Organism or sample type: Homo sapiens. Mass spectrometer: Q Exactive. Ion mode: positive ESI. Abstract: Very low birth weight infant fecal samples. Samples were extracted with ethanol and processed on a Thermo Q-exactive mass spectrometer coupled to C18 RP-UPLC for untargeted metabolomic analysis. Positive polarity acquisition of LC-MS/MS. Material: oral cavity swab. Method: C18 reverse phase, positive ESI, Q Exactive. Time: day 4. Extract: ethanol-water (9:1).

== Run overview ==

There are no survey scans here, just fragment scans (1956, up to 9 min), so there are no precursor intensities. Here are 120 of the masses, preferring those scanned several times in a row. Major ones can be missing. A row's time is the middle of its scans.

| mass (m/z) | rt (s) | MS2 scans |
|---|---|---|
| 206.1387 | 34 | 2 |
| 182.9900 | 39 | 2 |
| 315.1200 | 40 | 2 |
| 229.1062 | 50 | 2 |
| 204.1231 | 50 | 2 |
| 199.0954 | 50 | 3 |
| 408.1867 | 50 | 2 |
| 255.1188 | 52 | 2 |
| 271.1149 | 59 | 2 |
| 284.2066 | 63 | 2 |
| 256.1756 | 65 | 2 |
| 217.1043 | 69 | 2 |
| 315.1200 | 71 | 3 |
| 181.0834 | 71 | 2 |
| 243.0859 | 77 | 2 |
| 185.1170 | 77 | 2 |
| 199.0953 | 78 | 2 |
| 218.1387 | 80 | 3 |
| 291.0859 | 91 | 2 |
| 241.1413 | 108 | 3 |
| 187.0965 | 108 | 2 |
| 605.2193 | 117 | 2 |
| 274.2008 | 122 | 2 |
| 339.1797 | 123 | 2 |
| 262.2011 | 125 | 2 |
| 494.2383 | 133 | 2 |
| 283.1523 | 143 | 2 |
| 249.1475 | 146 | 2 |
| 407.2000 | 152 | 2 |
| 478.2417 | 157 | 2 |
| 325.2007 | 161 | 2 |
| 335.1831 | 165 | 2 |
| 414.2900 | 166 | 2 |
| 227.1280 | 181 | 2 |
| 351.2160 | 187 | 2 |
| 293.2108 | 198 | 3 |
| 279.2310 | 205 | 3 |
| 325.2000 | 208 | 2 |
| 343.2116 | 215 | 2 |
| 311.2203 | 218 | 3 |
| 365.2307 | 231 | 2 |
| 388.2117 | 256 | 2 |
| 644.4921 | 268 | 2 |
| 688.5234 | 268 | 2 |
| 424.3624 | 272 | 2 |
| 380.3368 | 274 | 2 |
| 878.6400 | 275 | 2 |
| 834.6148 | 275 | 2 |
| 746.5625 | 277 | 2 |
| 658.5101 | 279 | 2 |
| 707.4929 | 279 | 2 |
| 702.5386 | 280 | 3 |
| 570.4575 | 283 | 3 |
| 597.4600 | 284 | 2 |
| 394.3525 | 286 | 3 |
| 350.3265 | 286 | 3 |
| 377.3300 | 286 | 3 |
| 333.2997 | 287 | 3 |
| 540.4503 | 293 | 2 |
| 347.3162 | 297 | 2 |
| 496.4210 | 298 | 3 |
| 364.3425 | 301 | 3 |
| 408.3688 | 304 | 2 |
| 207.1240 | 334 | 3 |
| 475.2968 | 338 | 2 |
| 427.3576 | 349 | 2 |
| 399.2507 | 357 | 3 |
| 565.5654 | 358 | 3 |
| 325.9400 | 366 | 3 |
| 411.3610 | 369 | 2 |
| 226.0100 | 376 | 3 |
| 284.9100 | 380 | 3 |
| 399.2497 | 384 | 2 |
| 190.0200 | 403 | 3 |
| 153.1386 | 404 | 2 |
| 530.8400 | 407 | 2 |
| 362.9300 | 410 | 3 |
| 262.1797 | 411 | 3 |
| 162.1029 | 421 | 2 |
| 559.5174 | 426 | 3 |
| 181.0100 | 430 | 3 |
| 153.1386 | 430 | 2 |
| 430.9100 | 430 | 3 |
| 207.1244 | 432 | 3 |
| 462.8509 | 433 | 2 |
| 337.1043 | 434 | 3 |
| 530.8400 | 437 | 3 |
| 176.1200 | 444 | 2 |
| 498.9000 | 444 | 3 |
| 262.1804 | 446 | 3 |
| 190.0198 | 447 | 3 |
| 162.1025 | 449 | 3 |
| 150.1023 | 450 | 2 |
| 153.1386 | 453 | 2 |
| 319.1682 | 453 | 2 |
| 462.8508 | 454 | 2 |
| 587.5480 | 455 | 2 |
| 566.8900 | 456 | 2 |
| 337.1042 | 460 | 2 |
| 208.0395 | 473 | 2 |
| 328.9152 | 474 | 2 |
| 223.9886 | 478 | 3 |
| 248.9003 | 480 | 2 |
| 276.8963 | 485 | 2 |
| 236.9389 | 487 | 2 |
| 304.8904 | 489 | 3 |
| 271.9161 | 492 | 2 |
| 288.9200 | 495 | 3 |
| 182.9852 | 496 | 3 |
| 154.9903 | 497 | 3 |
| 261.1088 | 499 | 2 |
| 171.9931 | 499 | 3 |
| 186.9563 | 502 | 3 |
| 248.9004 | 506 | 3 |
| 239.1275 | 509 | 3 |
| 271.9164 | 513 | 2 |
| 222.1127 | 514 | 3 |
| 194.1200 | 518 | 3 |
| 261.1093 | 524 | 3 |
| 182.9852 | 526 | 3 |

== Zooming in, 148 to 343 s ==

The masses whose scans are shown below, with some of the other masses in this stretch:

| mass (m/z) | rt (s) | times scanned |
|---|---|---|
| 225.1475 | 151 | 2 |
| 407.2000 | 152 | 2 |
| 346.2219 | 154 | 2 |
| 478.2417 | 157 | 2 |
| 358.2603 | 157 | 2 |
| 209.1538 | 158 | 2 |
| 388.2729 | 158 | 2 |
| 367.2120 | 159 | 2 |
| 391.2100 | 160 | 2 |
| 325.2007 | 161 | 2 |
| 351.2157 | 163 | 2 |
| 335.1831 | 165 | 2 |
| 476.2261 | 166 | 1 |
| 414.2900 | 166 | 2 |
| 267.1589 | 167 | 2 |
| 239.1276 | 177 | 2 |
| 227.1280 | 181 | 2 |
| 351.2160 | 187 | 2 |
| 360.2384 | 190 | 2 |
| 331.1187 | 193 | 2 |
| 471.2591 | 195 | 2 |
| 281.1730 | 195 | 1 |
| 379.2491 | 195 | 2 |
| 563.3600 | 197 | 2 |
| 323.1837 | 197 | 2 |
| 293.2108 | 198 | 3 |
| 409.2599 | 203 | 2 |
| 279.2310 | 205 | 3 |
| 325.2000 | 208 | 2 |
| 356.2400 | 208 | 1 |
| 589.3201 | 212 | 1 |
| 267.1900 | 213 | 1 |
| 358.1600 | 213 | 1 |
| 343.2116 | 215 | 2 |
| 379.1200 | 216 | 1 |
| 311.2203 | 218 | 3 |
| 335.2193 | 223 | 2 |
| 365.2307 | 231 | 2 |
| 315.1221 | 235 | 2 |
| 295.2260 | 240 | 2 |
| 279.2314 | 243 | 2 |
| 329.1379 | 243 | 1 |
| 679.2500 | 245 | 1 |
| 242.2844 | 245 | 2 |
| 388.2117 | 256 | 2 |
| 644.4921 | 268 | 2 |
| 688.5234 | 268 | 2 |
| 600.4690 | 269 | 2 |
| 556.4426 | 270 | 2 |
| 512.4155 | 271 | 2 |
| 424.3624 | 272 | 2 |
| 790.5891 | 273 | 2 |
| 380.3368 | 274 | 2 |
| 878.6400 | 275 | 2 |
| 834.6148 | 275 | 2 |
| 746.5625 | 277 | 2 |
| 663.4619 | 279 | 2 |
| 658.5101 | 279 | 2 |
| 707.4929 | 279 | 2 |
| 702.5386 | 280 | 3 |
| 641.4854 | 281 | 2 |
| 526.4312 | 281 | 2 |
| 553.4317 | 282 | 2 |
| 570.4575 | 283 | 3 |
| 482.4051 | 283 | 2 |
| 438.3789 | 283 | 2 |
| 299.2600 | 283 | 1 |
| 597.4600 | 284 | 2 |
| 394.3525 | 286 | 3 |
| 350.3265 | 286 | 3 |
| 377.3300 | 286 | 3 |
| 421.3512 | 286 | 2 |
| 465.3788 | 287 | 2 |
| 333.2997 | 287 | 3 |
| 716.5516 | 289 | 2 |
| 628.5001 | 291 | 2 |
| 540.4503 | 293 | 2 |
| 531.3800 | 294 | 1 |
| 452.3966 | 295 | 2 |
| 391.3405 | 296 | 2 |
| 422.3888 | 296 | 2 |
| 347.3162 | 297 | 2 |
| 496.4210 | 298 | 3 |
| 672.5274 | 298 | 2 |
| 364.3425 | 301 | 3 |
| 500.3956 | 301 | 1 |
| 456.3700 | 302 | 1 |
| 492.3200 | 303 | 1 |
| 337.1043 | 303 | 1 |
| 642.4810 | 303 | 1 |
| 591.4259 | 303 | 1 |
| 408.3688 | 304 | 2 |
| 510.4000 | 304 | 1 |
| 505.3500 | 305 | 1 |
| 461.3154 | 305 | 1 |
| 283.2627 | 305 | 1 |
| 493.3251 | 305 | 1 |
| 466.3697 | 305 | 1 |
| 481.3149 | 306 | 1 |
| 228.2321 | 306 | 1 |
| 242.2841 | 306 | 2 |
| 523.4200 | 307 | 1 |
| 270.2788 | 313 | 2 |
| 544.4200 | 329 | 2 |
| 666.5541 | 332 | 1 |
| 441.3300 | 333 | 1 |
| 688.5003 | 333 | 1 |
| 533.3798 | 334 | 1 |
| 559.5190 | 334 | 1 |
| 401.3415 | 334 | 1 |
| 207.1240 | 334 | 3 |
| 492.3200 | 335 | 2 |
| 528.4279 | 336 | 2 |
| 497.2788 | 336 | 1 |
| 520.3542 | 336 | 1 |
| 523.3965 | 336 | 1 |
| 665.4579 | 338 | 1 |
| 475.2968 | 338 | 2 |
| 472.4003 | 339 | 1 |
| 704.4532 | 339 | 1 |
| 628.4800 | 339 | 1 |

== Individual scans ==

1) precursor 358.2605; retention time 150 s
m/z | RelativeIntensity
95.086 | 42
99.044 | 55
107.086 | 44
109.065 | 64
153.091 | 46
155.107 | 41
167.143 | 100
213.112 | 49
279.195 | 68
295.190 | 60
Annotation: Ion C19H36NO5+, likely [M+NH4]+ of C19H32O5; structure open.
Annotated peaks: 95.086 = C7H11+; 99.044 = C5H7O2+; 107.086 = C8H11+; 109.065 = C7H9O+; 153.091 = C9H13O2+; 155.107 = C9H15O2+; 167.143 = C11H19O+; 213.112 = C11H17O4+; 279.195 = C17H27O3+; 295.190 = C17H27O4+

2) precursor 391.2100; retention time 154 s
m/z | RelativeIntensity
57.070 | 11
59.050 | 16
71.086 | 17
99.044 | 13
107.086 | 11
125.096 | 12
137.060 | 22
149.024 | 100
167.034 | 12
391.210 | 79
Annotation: Ion formula probably C20H32NaO6+.
Annotated peaks: 57.070 = C4H9+; 59.050 = C3H7O+; 71.086 = C5H11+; 99.044 = C5H7O2+; 107.086 = C8H11+; 125.096 = C8H13O+; 137.060 = C8H9O2+; 149.024 = C8H5O3+; 167.034 = C8H7O4+; 391.210 = precursor

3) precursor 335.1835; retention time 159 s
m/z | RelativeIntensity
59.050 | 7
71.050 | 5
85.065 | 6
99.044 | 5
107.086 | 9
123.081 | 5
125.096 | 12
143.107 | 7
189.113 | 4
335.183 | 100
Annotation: Ion C17H28NaO5+, likely [M+Na]+ of C17H28O5; structure open. A better scan would help confirm this.
Annotated peaks: 59.050 = C3H7O+; 71.050 = C4H7O+; 85.065 = C5H9O+; 99.044 = C5H7O2+; 107.086 = C8H11+; 123.081 = C8H11O+; 125.096 = C8H13O+; 143.107 = C8H15O2+; 189.113 = C9H17O4+; 335.183 = precursor

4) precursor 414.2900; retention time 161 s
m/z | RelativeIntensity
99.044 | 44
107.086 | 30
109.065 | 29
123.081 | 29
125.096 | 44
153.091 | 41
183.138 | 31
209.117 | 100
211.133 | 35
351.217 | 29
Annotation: Low-mass fragments fit 107.086 C8H11+.

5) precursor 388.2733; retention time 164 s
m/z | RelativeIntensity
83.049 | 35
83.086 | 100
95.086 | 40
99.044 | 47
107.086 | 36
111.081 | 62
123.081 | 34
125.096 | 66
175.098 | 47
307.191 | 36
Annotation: Low-mass fragments fit 107.086 C8H11+, 95.086 C7H11+, 83.086 C6H11+.

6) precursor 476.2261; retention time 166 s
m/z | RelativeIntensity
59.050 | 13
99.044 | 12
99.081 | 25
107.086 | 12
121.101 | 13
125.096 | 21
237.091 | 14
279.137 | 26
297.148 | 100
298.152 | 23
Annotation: Low-mass fragments fit 121.101 C9H13+, 107.086 C8H11+, 59.050 C3H7O+. Candidate ion formulas, none certain: C25H34NO8+, score 0.25.

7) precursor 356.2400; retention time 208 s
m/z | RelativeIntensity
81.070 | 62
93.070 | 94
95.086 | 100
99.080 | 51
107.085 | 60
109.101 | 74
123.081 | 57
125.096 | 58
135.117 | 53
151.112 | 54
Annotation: Low-mass fragments fit 135.117 C10H15+, 109.101 C8H13+, 107.085 C8H11+, 95.086 C7H11+, 93.070 C7H9+, 81.070 C6H9+.

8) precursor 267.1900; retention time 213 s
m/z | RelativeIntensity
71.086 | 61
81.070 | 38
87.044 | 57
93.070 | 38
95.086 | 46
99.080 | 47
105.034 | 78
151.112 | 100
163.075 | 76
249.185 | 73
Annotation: Low-mass fragments fit 95.086 C7H11+, 93.070 C7H9+, 81.070 C6H9+, 71.086 C5H11+.

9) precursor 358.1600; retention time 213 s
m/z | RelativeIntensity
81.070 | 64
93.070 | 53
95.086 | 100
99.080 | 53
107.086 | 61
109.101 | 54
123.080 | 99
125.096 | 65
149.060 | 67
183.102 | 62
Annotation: Low-mass fragments fit 109.101 C8H13+, 107.086 C8H11+, 95.086 C7H11+, 93.070 C7H9+, 81.070 C6H9+. Candidate ion formulas, none certain: C15H24N3O7+, score 0.18.

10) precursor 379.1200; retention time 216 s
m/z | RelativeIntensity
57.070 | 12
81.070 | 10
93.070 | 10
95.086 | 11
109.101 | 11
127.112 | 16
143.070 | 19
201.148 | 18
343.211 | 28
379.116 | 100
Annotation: Low-mass fragments fit 109.101 C8H13+, 95.086 C7H11+, 93.070 C7H9+, 81.070 C6H9+, 57.070 C4H9+.

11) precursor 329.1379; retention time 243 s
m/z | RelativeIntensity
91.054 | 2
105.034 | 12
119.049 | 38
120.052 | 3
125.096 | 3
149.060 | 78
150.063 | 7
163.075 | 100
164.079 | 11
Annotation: [M+H]+ of C19H20O5; best candidate, uncertain: 2-(2-benzoyloxyethoxy)ethyl 4-methylbenzoate, Cc1ccc(C(=O)OCCOCCOC(=O)c2ccccc2)cc1.
Possible structures for C19H20O5 [M+H]+ (probability): 2-(2-benzoyloxyethoxy)ethyl 4-methylbenzoate, Cc1ccc(C(=O)OCCOCCOC(=O)c2ccccc2)cc1 0.62; other 0.38
Annotated peaks: 105.034 = C7H5O+; 119.049 = C8H7O+; 149.060 = C9H9O2+; 163.075 = C10H11O2+

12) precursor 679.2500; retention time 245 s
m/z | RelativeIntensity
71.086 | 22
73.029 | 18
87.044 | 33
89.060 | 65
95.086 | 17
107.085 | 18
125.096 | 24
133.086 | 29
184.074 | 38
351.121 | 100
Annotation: Comes out with scan 11, and the two masses fit one molecule, C19H20O5, as [M+H]+ there and [2M+Na]+ here. Without that clue: Low-mass fragments fit 107.085 C8H11+, 95.086 C7H11+, 89.060 C4H9O2+, 87.044 C4H7O2+, 73.029 C3H5O2+, 71.086 C5H11+.

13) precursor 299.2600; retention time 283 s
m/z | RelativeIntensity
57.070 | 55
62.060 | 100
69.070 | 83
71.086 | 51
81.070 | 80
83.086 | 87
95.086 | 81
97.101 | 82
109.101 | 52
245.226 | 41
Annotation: Ion formula probably C18H35O3+. A better scan would help confirm this.
Annotated peaks: 57.070 = C4H9+; 69.070 = C5H9+; 71.086 = C5H11+; 81.070 = C6H9+; 83.086 = C6H11+; 95.086 = C7H11+; 97.101 = C7H13+; 109.101 = C8H13+; 245.226 = C18H29+ loss of 3 H2O

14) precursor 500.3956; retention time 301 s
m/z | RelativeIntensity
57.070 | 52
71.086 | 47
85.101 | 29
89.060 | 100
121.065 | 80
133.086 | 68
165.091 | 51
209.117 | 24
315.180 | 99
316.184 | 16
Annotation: Tentatively CCCCCCCCCCCCc1ccc(OCCOCCOCCOCCOCCO)cc1 or a related isomer (C28H50O6, [M+NH4]+). Likely class: Benzene and substituted derivatives.
Possible structures for C28H50O6 [M+NH4]+ (probability): CCCCCCCCCCCCc1ccc(OCCOCCOCCOCCOCCO)cc1 0.17; CCCCCCCCCC(C)(C)c1ccc(OCCOCCOCCOCCOCCO)cc1 (in silico) 0.05; other 0.78
Annotated peaks: 57.070 = C4H9+; 71.086 = C5H11+; 85.101 = C6H13+; 121.065 = C8H9O+; 165.091 = C10H13O2+; 209.117 = C12H17O3+; 315.180 = C16H27O6+

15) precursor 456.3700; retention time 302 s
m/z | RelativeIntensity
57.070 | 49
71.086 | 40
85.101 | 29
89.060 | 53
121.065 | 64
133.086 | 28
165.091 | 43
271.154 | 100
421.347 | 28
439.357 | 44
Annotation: Low-mass fragments fit 89.060 C4H9O2+, 85.101 C6H13+, 71.086 C5H11+, 57.070 C4H9+.

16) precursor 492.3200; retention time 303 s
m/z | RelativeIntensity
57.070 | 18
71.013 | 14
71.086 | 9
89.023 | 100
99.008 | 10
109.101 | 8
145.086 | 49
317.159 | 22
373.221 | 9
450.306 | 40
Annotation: Ion formula probably C24H46NO9+. A better scan would help confirm this.
Annotated peaks: 57.070 = C4H9+; 71.013 = C3H3O2+; 71.086 = C5H11+; 89.023 = C3H5O3+; 99.008 = C4H3O3+; 109.101 = C8H13+; 145.086 = C7H13O3+; 317.159 = C15H25O7+; 373.221 = C19H33O7+; 450.306 = C22H44NO8+ loss of C2H2O

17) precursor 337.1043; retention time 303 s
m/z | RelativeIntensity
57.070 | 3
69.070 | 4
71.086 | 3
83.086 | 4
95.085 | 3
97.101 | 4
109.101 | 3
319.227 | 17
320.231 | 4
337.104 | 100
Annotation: Ion C18H18NaO5+, likely [M+Na]+ of C18H18O5; structure open.
Annotated peaks: 57.070 = C4H9+; 69.070 = C5H9+; 71.086 = C5H11+; 83.086 = C6H11+; 95.085 = C7H11+; 97.101 = C7H13+; 109.101 = C8H13+; 337.104 = precursor

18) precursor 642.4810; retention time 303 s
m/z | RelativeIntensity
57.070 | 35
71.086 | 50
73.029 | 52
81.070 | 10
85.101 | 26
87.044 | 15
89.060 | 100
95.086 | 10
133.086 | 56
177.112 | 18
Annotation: Ion C32H68NO11+, likely [M+NH4]+ of C32H64O11; structure open. A better scan would help confirm this.
Possible structures for C32H64O11 [M+NH4]+ (probability): CCCCCCCCCCCCCOCCOCCOCCOCCOCCOCCOCCOCCOCCOC=O (in silico) 0.12; CCCCCCCCCCCCCOCCOCCOCCOCCOCCOCCOCCOCCOCCC(=O)O 0.04; other 0.84
Annotated peaks: 57.070 = C4H9+; 71.086 = C5H11+; 73.029 = C3H5O2+; 81.070 = C6H9+; 85.101 = C6H13+; 87.044 = C4H7O2+; 89.060 = C4H9O2+; 95.086 = C7H11+; 133.086 = C6H13O3+; 177.112 = C8H17O4+

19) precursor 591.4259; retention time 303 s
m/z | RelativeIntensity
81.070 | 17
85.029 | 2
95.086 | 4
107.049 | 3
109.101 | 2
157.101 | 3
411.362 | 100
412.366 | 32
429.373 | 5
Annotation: Tentatively CCC(CCC(C)C1CCC2C3C(=O)C=C4CC(OC5OC(CO)C(O)C(O)C5O)CCC4(C)C3CCC12C)C(C)C or a related isomer (C35H58O7, [M+H]+).
Annotated peaks: 81.070 = C6H9+; 411.362 = C29H47O+; 429.373 = C29H49O2+

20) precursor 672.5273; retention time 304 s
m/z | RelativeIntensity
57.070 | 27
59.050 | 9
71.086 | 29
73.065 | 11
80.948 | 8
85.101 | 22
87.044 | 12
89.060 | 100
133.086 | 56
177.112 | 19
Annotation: Tentatively CCCCCCCCCCCCCCOCCOCCOCCOCCOCCOCCOCCOCCOCCOCCO or a related isomer (C34H70O11, [M+NH4]+). Likely class: Organooxygen compounds.
Annotated peaks: 57.070 = C4H9+; 59.050 = C3H7O+; 71.086 = C5H11+; 73.065 = C4H9O+; 85.101 = C6H13+; 87.044 = C4H7O2+; 89.060 = C4H9O2+; 133.086 = C6H13O3+; 177.112 = C8H17O4+

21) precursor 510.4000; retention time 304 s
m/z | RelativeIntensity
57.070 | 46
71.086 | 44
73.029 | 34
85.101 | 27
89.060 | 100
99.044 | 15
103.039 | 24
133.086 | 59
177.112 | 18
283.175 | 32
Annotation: Ion C26H56NO8+, likely [M+NH4]+ of C26H52O8; structure open.
Possible structures for C26H52O8 [M+NH4]+ (probability): CCCCCCCCCCCCCC(=O)OCCOCCOCCOCCOCCOCCO 0.35; CCCCCCCCCCCCCOCCOCCOCCOCCOCCOCCC(=O)O 0.06; other 0.59
Annotated peaks: 57.070 = C4H9+; 71.086 = C5H11+; 73.029 = C3H5O2+; 85.101 = C6H13+; 89.060 = C4H9O2+; 99.044 = C5H7O2+; 103.039 = C4H7O3+; 133.086 = C6H13O3+; 177.112 = C8H17O4+; 283.175 = C12H27O7+

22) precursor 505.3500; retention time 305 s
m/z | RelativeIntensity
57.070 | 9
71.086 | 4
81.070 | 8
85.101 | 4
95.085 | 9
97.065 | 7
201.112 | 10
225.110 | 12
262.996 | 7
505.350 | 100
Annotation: Comes out with scan 14, and the two masses fit one molecule, C28H50O6, as [M+NH4]+ there and [M+Na]+ here. The ion is then C28H50NaO6+.
Annotated peaks: 57.070 = C4H9+; 71.086 = C5H11+; 81.070 = C6H9+; 85.101 = C6H13+; 95.085 = C7H11+; 97.065 = C6H9O+; 201.112 = C10H17O4+; 225.110 = C10H18NaO4+; 505.350 = precursor

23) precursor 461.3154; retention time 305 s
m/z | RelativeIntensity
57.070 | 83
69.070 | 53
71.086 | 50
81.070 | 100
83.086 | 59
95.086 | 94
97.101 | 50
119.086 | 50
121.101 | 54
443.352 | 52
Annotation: Low-mass fragments fit 121.101 C9H13+, 119.086 C9H11+, 97.101 C7H13+, 95.086 C7H11+, 83.086 C6H11+, 81.070 C6H9+, 71.086 C5H11+, 69.070 C5H9+, 57.070 C4H9+.

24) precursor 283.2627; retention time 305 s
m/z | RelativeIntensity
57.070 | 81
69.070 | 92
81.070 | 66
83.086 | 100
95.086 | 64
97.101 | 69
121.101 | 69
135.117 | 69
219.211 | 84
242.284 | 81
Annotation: Ion formula C18H35O2+; adduct and structure open.
Annotated peaks: 57.070 = C4H9+; 69.070 = C5H9+; 81.070 = C6H9+; 83.086 = C6H11+; 95.086 = C7H11+; 97.101 = C7H13+; 121.101 = C9H13+; 135.117 = C10H15+; 219.211 = C16H27+

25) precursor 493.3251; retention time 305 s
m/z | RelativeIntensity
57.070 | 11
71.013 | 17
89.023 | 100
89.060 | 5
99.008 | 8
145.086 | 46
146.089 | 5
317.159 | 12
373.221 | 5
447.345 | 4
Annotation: Ion formula probably C30H46NaO4+. A better scan would help confirm this.
Possible structures for C30H46O4 [M+Na]+ (probability): enoxolone, CC1(C(=O)O)CCC2(C)CCC3(C)C(=CC(=O)C4C5(C)CCC(O)C(C)(C)C5CCC43C)C2C1 0.12; other 0.88
Annotated peaks: 57.070 = C4H9+; 71.013 = C3H3O2+; 89.023 = C3H5O3+; 99.008 = C4H3O3+; 145.086 = C7H13O3+

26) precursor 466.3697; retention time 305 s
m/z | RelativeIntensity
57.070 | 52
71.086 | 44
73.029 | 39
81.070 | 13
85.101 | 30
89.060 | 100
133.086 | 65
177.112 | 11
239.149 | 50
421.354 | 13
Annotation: Low-mass fragments fit 89.060 C4H9O2+, 85.101 C6H13+, 81.070 C6H9+, 73.029 C3H5O2+, 71.086 C5H11+, 57.070 C4H9+.

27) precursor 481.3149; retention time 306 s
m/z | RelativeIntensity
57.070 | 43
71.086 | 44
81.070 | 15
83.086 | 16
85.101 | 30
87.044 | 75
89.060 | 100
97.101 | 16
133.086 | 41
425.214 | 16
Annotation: Ion C25H46NaO7+, likely [M+Na]+ of C25H46O7; structure open.
Annotated peaks: 57.070 = C4H9+; 71.086 = C5H11+; 81.070 = C6H9+; 83.086 = C6H11+; 85.101 = C6H13+; 87.044 = C4H7O2+; 97.101 = C7H13+

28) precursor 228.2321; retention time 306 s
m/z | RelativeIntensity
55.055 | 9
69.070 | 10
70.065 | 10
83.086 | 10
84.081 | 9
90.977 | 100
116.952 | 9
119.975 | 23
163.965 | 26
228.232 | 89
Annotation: Ion formula C14H30NO+; adduct and structure open. A better scan would help confirm this. Much of the strong signal is not assigned to this ion.

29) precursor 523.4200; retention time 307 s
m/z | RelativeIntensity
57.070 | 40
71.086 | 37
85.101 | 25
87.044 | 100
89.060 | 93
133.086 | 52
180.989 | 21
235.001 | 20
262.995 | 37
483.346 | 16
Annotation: Ion formula probably C28H59O8+.
Possible structures for C28H58O8 [M+H]+ (probability): CCCCCCCCCCCCCCOCCOCCOCCOCCOCCOCCOCCO 0.46; other 0.54
Annotated peaks: 57.070 = C4H9+; 71.086 = C5H11+; 85.101 = C6H13+; 87.044 = C4H7O2+

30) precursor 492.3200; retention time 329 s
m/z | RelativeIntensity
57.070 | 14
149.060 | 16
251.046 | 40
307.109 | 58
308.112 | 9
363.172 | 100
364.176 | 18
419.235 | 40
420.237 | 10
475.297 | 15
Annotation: [M+NH4]+ of C28H43O4P; best candidate, uncertain: bis(2,4-ditert-butylphenyl) hydrogen phosphate, CC(C)(C)c1ccc(OP(=O)(O)Oc2ccc(C(C)(C)C)cc2C(C)(C)C)c(C(C)(C)C)c1. Likely class: Organic phosphoric acids and derivatives.
Possible structures for C28H43O4P [M+NH4]+ (probability): bis(2,4-ditert-butylphenyl) hydrogen phosphate, CC(C)(C)c1ccc(OP(=O)(O)Oc2ccc(C(C)(C)C)cc2C(C)(C)C)c(C(C)(C)C)c1 0.63; bis(2,6-ditert-butylphenyl) hydrogen phosphate, CC(C)(C)c1cccc(C(C)(C)C)c1OP(=O)(O)Oc1c(C(C)(C)C)cccc1C(C)(C)C 0.04; bis(3,5-ditert-butylphenyl) hydrogen phosphate, CC(C)(C)c1cc(OP(=O)(O)Oc2cc(C(C)(C)C)cc(C(C)(C)C)c2)cc(C(C)(C)C)c1 0.03; other 0.30
Annotated peaks: 57.070 = C4H9+; 251.046 = C12H12O4P+; 307.109 = C16H20O4P+; 363.172 = C20H28O4P+; 419.235 = C24H36O4P+ loss of C4H11N; 475.297 = C28H44O4P+ loss of NH3

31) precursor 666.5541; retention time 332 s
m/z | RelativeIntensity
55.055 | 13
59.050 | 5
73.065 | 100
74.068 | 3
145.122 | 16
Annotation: Low-mass fragments fit 59.050 C3H7O+, 55.055 C4H7+. Candidate ion formulas, none certain: C36H76NO9+, score 0.24.

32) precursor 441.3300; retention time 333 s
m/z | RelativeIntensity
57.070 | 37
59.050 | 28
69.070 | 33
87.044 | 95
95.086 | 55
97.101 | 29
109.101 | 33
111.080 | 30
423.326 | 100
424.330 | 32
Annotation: Low-mass fragments fit 109.101 C8H13+, 97.101 C7H13+, 95.086 C7H11+, 87.044 C4H7O2+, 69.070 C5H9+, 59.050 C3H7O+, 57.070 C4H9+.

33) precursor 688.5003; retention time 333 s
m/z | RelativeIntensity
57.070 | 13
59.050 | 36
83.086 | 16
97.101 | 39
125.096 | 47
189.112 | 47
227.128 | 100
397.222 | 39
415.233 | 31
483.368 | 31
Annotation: Ion formula probably C37H70NO10+.
Annotated peaks: 57.070 = C4H9+; 59.050 = C3H7O+; 83.086 = C6H11+; 97.101 = C7H13+; 125.096 = C8H13O+; 189.112 = C9H17O4+; 227.128 = C12H19O4+; 415.233 = C21H35O8+; 483.368 = C28H51O6+

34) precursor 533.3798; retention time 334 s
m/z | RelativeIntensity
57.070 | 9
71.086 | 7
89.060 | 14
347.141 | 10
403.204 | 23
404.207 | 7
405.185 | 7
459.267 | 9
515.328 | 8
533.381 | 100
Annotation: Ion formula probably C30H54NaO6+. A better scan would help confirm this.

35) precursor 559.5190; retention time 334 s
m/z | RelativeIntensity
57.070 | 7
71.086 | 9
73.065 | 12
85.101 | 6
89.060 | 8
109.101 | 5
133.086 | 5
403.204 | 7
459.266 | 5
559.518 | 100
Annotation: Tentatively N-[2-(hexadecanoylamino)ethyl]hexadecanamide, CCCCCCCCCCCCCCCC(=O)NCCNC(=O)CCCCCCCCCCCCCCC or a related isomer (C34H68N2O2, [M+Na]+). Another ion of the same compound would help confirm this.
Annotated peaks: 57.070 = C4H9+; 71.086 = C5H11+; 73.065 = C4H9O+; 85.101 = C6H13+; 109.101 = C8H13+; 559.518 = precursor

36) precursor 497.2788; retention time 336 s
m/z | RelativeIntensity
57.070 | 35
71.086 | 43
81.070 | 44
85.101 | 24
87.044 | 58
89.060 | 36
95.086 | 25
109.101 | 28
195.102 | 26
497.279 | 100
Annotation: Comes out with scan 30, and the two masses fit one molecule, C28H43O4P, as [M+NH4]+ there and [M+Na]+ here. So this ion is probably C28H43NaO4P+.
Annotated peaks: 57.070 = C4H9+; 71.086 = C5H11+; 81.070 = C6H9+; 85.101 = C6H13+; 95.086 = C7H11+; 109.101 = C8H13+; 497.279 = precursor

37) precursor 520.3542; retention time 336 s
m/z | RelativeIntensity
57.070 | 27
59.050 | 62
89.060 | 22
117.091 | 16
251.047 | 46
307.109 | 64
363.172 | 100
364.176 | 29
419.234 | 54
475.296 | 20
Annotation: Ion formula probably C30H51NO4P+. A better scan would help confirm this.
Possible structures for C30H47O4P [M+NH4]+ (probability): bis(2,4-ditert-butylphenyl) ethyl phosphate, CCOP(=O)(Oc1ccc(C(C)(C)C)cc1C(C)(C)C)Oc1ccc(C(C)(C)C)cc1C(C)(C)C 0.28; other 0.72
Annotated peaks: 57.070 = C4H9+; 59.050 = C3H7O+; 251.047 = C12H12O4P+; 307.109 = C16H20O4P+; 363.172 = C20H28O4P+; 419.234 = C24H36O4P+; 475.296 = C28H44O4P+ loss of C2H7N

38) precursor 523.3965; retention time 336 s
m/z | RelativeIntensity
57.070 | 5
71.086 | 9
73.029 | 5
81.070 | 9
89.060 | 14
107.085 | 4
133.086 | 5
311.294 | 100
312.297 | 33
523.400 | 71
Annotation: Low-mass fragments fit 89.060 C4H9O2+, 81.070 C6H9+, 71.086 C5H11+, 57.070 C4H9+.

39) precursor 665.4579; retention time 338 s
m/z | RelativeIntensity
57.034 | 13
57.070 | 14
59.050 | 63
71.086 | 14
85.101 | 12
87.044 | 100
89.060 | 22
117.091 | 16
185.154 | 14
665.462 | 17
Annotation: Ion formula probably C36H66NaO9+.
Annotated peaks: 57.034 = C3H5O+; 57.070 = C4H9+; 59.050 = C3H7O+; 71.086 = C5H11+; 85.101 = C6H13+; 87.044 = C4H7O2+; 117.091 = C6H13O2+; 185.154 = C11H21O2+; 665.462 = precursor

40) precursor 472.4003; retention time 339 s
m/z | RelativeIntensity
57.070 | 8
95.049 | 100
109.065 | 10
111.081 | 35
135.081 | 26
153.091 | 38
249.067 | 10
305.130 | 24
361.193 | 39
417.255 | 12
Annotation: Ion formula probably C27H54NO5+.
Annotated peaks: 57.070 = C4H9+; 95.049 = C6H7O+; 109.065 = C7H9O+; 111.081 = C7H11O+; 135.081 = C9H11O+; 153.091 = C9H13O2+

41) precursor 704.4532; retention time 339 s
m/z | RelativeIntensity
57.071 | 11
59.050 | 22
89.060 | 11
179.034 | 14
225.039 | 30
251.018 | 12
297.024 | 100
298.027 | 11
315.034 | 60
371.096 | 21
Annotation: Low-mass fragments fit 89.060 C4H9O2+, 59.050 C3H7O+, 57.071 C4H9+. Candidate ion formulas, none certain: C36H67NO10P+, score 0.10.

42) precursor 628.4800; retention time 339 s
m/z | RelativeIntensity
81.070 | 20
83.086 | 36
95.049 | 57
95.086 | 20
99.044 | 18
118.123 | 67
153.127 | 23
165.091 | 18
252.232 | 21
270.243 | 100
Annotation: Ion formula probably C35H66NO8+.
Annotated peaks: 81.070 = C6H9+; 83.086 = C6H11+; 95.049 = C6H7O+; 95.086 = C7H11+; 99.044 = C5H7O2+; 153.127 = C10H17O+; 165.091 = C10H13O2+; 252.232 = C16H30NO+; 270.243 = C16H32NO2+

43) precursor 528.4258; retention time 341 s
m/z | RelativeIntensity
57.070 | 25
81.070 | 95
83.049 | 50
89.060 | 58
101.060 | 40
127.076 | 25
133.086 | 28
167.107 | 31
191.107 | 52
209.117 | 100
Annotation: Ion C30H58NO6+, likely [M+NH4]+ of C30H54O6; structure open.
Annotated peaks: 57.070 = C4H9+; 81.070 = C6H9+; 83.049 = C5H7O+; 101.060 = C5H9O2+; 127.076 = C7H11O2+; 167.107 = C10H15O2+; 191.107 = C12H15O2+; 209.117 = C12H17O3+

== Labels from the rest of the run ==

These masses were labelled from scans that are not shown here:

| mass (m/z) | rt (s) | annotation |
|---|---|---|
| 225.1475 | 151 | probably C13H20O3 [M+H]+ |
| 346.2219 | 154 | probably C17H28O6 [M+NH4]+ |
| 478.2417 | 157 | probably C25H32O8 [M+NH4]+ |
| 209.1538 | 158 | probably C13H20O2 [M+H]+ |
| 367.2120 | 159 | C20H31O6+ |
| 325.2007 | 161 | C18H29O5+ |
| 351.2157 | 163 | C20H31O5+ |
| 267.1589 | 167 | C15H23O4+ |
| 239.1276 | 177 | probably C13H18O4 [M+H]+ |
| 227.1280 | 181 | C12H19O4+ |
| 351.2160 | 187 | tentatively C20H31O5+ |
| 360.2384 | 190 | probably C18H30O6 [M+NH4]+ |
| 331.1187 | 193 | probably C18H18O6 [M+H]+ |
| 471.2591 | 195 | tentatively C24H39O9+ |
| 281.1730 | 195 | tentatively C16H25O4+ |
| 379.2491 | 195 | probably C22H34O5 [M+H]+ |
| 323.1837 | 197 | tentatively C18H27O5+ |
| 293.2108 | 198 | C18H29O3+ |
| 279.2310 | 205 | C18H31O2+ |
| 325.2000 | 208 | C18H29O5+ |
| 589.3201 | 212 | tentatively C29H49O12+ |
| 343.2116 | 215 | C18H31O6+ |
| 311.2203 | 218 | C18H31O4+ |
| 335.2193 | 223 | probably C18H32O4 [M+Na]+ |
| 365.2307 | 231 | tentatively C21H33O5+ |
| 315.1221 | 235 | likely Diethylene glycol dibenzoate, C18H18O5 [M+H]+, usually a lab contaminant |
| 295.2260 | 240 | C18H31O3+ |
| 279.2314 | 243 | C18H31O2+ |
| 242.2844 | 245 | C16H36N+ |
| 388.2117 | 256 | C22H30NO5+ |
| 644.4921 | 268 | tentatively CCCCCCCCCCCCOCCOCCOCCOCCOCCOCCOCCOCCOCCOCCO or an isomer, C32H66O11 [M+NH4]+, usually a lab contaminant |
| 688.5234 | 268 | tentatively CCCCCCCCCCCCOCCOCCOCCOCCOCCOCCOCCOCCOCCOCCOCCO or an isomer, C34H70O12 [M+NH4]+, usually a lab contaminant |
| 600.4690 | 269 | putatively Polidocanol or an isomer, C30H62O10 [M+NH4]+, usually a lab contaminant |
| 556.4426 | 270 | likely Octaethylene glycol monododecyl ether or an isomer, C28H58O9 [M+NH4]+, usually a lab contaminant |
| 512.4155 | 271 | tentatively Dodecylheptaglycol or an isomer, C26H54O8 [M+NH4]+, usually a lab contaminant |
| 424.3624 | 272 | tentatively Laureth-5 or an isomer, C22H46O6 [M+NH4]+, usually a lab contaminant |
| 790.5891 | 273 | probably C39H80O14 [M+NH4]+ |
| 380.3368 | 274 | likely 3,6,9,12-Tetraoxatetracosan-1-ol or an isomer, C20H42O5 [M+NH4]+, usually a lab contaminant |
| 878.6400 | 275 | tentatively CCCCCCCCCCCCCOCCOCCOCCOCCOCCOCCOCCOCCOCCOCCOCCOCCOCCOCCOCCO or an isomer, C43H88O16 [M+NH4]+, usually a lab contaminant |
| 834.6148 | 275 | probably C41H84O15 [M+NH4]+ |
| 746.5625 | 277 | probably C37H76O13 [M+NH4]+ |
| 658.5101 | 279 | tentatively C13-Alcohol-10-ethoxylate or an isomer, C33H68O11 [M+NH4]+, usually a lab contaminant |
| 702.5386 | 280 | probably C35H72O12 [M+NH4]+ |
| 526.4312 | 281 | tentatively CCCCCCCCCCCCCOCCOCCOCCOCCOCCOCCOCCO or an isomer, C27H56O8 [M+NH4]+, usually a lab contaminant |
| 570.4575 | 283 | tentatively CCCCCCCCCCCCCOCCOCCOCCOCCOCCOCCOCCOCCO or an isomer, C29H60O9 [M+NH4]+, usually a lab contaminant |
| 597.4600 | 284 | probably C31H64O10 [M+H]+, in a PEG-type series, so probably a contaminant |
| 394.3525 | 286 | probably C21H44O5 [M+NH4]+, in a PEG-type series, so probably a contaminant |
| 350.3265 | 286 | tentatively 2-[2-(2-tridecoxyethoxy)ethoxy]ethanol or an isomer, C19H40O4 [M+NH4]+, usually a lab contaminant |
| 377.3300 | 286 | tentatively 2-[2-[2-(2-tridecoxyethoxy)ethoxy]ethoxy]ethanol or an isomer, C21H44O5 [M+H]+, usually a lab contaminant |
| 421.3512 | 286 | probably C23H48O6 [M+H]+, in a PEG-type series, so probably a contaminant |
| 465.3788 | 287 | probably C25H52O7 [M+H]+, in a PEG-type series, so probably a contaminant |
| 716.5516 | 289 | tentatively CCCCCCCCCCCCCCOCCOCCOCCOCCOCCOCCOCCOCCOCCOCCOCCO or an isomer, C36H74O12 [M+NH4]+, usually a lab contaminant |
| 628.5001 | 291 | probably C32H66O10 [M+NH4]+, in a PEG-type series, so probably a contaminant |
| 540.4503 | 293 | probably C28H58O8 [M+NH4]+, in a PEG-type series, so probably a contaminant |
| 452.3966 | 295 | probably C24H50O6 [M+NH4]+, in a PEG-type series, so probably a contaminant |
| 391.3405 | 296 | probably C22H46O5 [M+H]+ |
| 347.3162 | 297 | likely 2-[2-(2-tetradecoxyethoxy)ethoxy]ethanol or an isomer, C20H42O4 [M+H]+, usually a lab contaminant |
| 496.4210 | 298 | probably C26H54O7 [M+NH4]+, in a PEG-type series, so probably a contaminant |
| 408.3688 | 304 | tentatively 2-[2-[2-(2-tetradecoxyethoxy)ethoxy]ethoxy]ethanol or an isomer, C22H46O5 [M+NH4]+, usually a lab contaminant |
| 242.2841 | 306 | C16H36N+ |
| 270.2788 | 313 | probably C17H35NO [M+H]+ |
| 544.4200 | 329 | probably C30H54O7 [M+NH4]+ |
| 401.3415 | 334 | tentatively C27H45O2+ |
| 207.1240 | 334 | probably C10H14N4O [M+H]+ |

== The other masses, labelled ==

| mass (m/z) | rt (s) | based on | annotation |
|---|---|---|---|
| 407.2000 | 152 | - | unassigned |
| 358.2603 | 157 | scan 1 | probably C19H32O5 [M+NH4]+ |
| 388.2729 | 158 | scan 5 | unassigned |
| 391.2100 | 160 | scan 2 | tentatively C20H32NaO6+ |
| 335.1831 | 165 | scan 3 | probably C17H28O5 [M+Na]+ |
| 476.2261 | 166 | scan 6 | unassigned |
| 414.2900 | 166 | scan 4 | unassigned |
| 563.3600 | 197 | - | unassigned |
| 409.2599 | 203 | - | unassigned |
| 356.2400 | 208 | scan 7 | unassigned |
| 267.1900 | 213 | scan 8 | unassigned |
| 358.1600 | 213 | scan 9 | unassigned |
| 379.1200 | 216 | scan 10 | unassigned |
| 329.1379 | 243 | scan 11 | tentatively 2-(2-benzoyloxyethoxy)ethyl 4-methylbenzoate, C19H20O5 [M+H]+, usually a lab contaminant |
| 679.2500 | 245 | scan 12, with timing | probably [2M+Na]+ of the molecule that gives 329.1379 (tentatively 2-(2-benzoyloxyethoxy)ethyl 4-methylbenzoate), usually a lab contaminant |
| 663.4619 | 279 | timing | probably [M+Na]+ of the molecule that gives 658.5101 (tentatively C13-Alcohol-10-ethoxylate or an isomer), usually a lab contaminant |
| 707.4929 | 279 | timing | probably [M+Na]+ of the molecule that gives 702.5386 (C35H72O12) |
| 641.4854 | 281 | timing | probably [M+H]+ of the molecule that gives 658.5101 (tentatively C13-Alcohol-10-ethoxylate or an isomer), usually a lab contaminant |
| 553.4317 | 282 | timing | probably [M+H]+ of the molecule that gives 570.4575 (tentatively CCCCCCCCCCCCCOCCOCCOCCOCCOCCOCCOCCOCCO or an isomer), usually a lab contaminant |
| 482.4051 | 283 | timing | probably [M+NH4]+ of the molecule that gives 465.3788 (C25H52O7), in a PEG-type series, so probably a contaminant |
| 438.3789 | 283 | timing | probably [M+NH4]+ of the molecule that gives 421.3512 (C23H48O6), in a PEG-type series, so probably a contaminant |
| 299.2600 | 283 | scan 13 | tentatively C18H35O3+ |
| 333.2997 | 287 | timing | probably [M+H]+ of the molecule that gives 350.3265 (tentatively 2-[2-(2-tridecoxyethoxy)ethoxy]ethanol or an isomer), usually a lab contaminant |
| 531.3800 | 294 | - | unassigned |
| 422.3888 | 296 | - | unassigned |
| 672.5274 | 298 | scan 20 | tentatively CCCCCCCCCCCCCCOCCOCCOCCOCCOCCOCCOCCOCCOCCOCCO or an isomer, C34H70O11 [M+NH4]+, usually a lab contaminant |
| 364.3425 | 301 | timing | probably [M+NH4]+ of the molecule that gives 347.3162 (likely 2-[2-(2-tetradecoxyethoxy)ethoxy]ethanol or an isomer), usually a lab contaminant |
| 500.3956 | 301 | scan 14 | tentatively CCCCCCCCCCCCc1ccc(OCCOCCOCCOCCOCCO)cc1 or an isomer, C28H50O6 [M+NH4]+, usually a lab contaminant |
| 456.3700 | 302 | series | likely an ethoxylated polymer, one of a series 44.026 Da apart in neutral mass |
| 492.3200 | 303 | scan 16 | tentatively C24H46NO9+ |
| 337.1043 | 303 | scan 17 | probably C18H18O5 [M+Na]+ |
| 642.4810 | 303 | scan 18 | probably C32H64O11 [M+NH4]+ |
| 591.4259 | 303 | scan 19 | tentatively CCC(CCC(C)C1CCC2C3C(=O)C=C4CC(OC5OC(CO)C(O)C(O)C5O)CCC4(C)C3CCC12C)C(C)C or an isomer, C35H58O7 [M+H]+ |
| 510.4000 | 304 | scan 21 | probably C26H52O8 [M+NH4]+ |
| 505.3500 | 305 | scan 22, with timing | probably [M+Na]+ of the molecule that gives 500.3956 (tentatively CCCCCCCCCCCCc1ccc(OCCOCCOCCOCCOCCO)cc1 or an isomer), usually a lab contaminant |
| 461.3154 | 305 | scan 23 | unassigned |
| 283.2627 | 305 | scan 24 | C18H35O2+ |
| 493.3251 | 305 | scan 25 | tentatively C30H46NaO4+ |
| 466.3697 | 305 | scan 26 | unassigned |
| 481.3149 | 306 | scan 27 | probably C25H46O7 [M+Na]+ |
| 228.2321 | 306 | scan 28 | probably C14H30NO+ (the spectrum may be mixed) |
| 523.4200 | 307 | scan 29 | tentatively C28H59O8+ |
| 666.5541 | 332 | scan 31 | unassigned |
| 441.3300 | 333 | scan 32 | unassigned |
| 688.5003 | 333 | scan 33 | tentatively C37H70NO10+ |
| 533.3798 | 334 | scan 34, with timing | probably [M+Na]+ of the molecule that gives 528.4279 (C30H54O6) |
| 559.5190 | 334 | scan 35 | tentatively N-[2-(hexadecanoylamino)ethyl]hexadecanamide or an isomer, C34H68N2O2 [M+Na]+, usually a lab contaminant |
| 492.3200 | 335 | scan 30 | tentatively bis(2,4-ditert-butylphenyl) hydrogen phosphate, C28H43O4P [M+NH4]+, usually a lab contaminant |
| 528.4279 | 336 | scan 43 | probably C30H54O6 [M+NH4]+ |
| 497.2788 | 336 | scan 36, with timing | probably [M+Na]+ of the molecule that gives 492.3200 (C28H43O4P), usually a lab contaminant |
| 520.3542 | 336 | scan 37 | tentatively C30H51NO4P+ |
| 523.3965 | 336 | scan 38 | unassigned |
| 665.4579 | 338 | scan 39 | tentatively C36H66NaO9+ |
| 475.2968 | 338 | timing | probably [M+H]+ of the molecule that gives 492.3200 (C28H43O4P), usually a lab contaminant |
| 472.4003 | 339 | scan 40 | tentatively C27H54NO5+ |
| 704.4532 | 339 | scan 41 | unassigned |
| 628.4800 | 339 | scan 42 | tentatively C35H66NO8+ |

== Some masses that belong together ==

- At 243 s, 2 masses probably come from one molecule, tentatively 2-(2-benzoyloxyethoxy)ethyl 4-methylbenzoate (C19H20O5), usually a lab contaminant: 329.1379 [M+H]+ and 679.2500 [2M+Na]+.
- At 279 s, 3 masses probably come from one molecule, tentatively C13-Alcohol-10-ethoxylate or an isomer (C33H68O11), usually a lab contaminant: 658.5101 [M+NH4]+, 641.4854 [M+H]+ and 663.4619 [M+Na]+.
- At 280 s, 2 masses probably come from one molecule, C35H72O12: 702.5386 [M+NH4]+ and 707.4929 [M+Na]+.
- At 283 s, 2 masses probably come from one molecule, tentatively CCCCCCCCCCCCCOCCOCCOCCOCCOCCOCCOCCOCCO or an isomer (C29H60O9), usually a lab contaminant: 570.4575 [M+NH4]+ and 553.4317 [M+H]+.
- At 286 s, 2 masses probably come from one molecule, tentatively 2-[2-(2-tridecoxyethoxy)ethoxy]ethanol or an isomer (C19H40O4), usually a lab contaminant: 350.3265 [M+NH4]+ and 333.2997 [M+H]+.
- At 286 s, 2 masses probably come from one molecule, C23H48O6, in a PEG-type series, so probably a contaminant: 421.3512 [M+H]+ and 438.3789 [M+NH4]+.
- At 287 s, 2 masses probably come from one molecule, C25H52O7, in a PEG-type series, so probably a contaminant: 465.3788 [M+H]+ and 482.4051 [M+NH4]+.
- At 297 s, 2 masses probably come from one molecule, likely 2-[2-(2-tetradecoxyethoxy)ethoxy]ethanol or an isomer (C20H42O4), usually a lab contaminant: 347.3162 [M+H]+ and 364.3425 [M+NH4]+.
- At 301 s, 2 masses probably come from one molecule, tentatively CCCCCCCCCCCCc1ccc(OCCOCCOCCOCCOCCO)cc1 or an isomer (C28H50O6), usually a lab contaminant: 500.3956 [M+NH4]+ and 505.3500 [M+Na]+.
- At 335 s, 3 masses probably come from one molecule, tentatively bis(2,4-ditert-butylphenyl) hydrogen phosphate (C28H43O4P), usually a lab contaminant: 492.3200 [M+NH4]+, 475.2968 [M+H]+ and 497.2788 [M+Na]+.
- At 336 s, 2 masses probably come from one molecule, C30H54O6: 528.4279 [M+NH4]+ and 533.3798 [M+Na]+.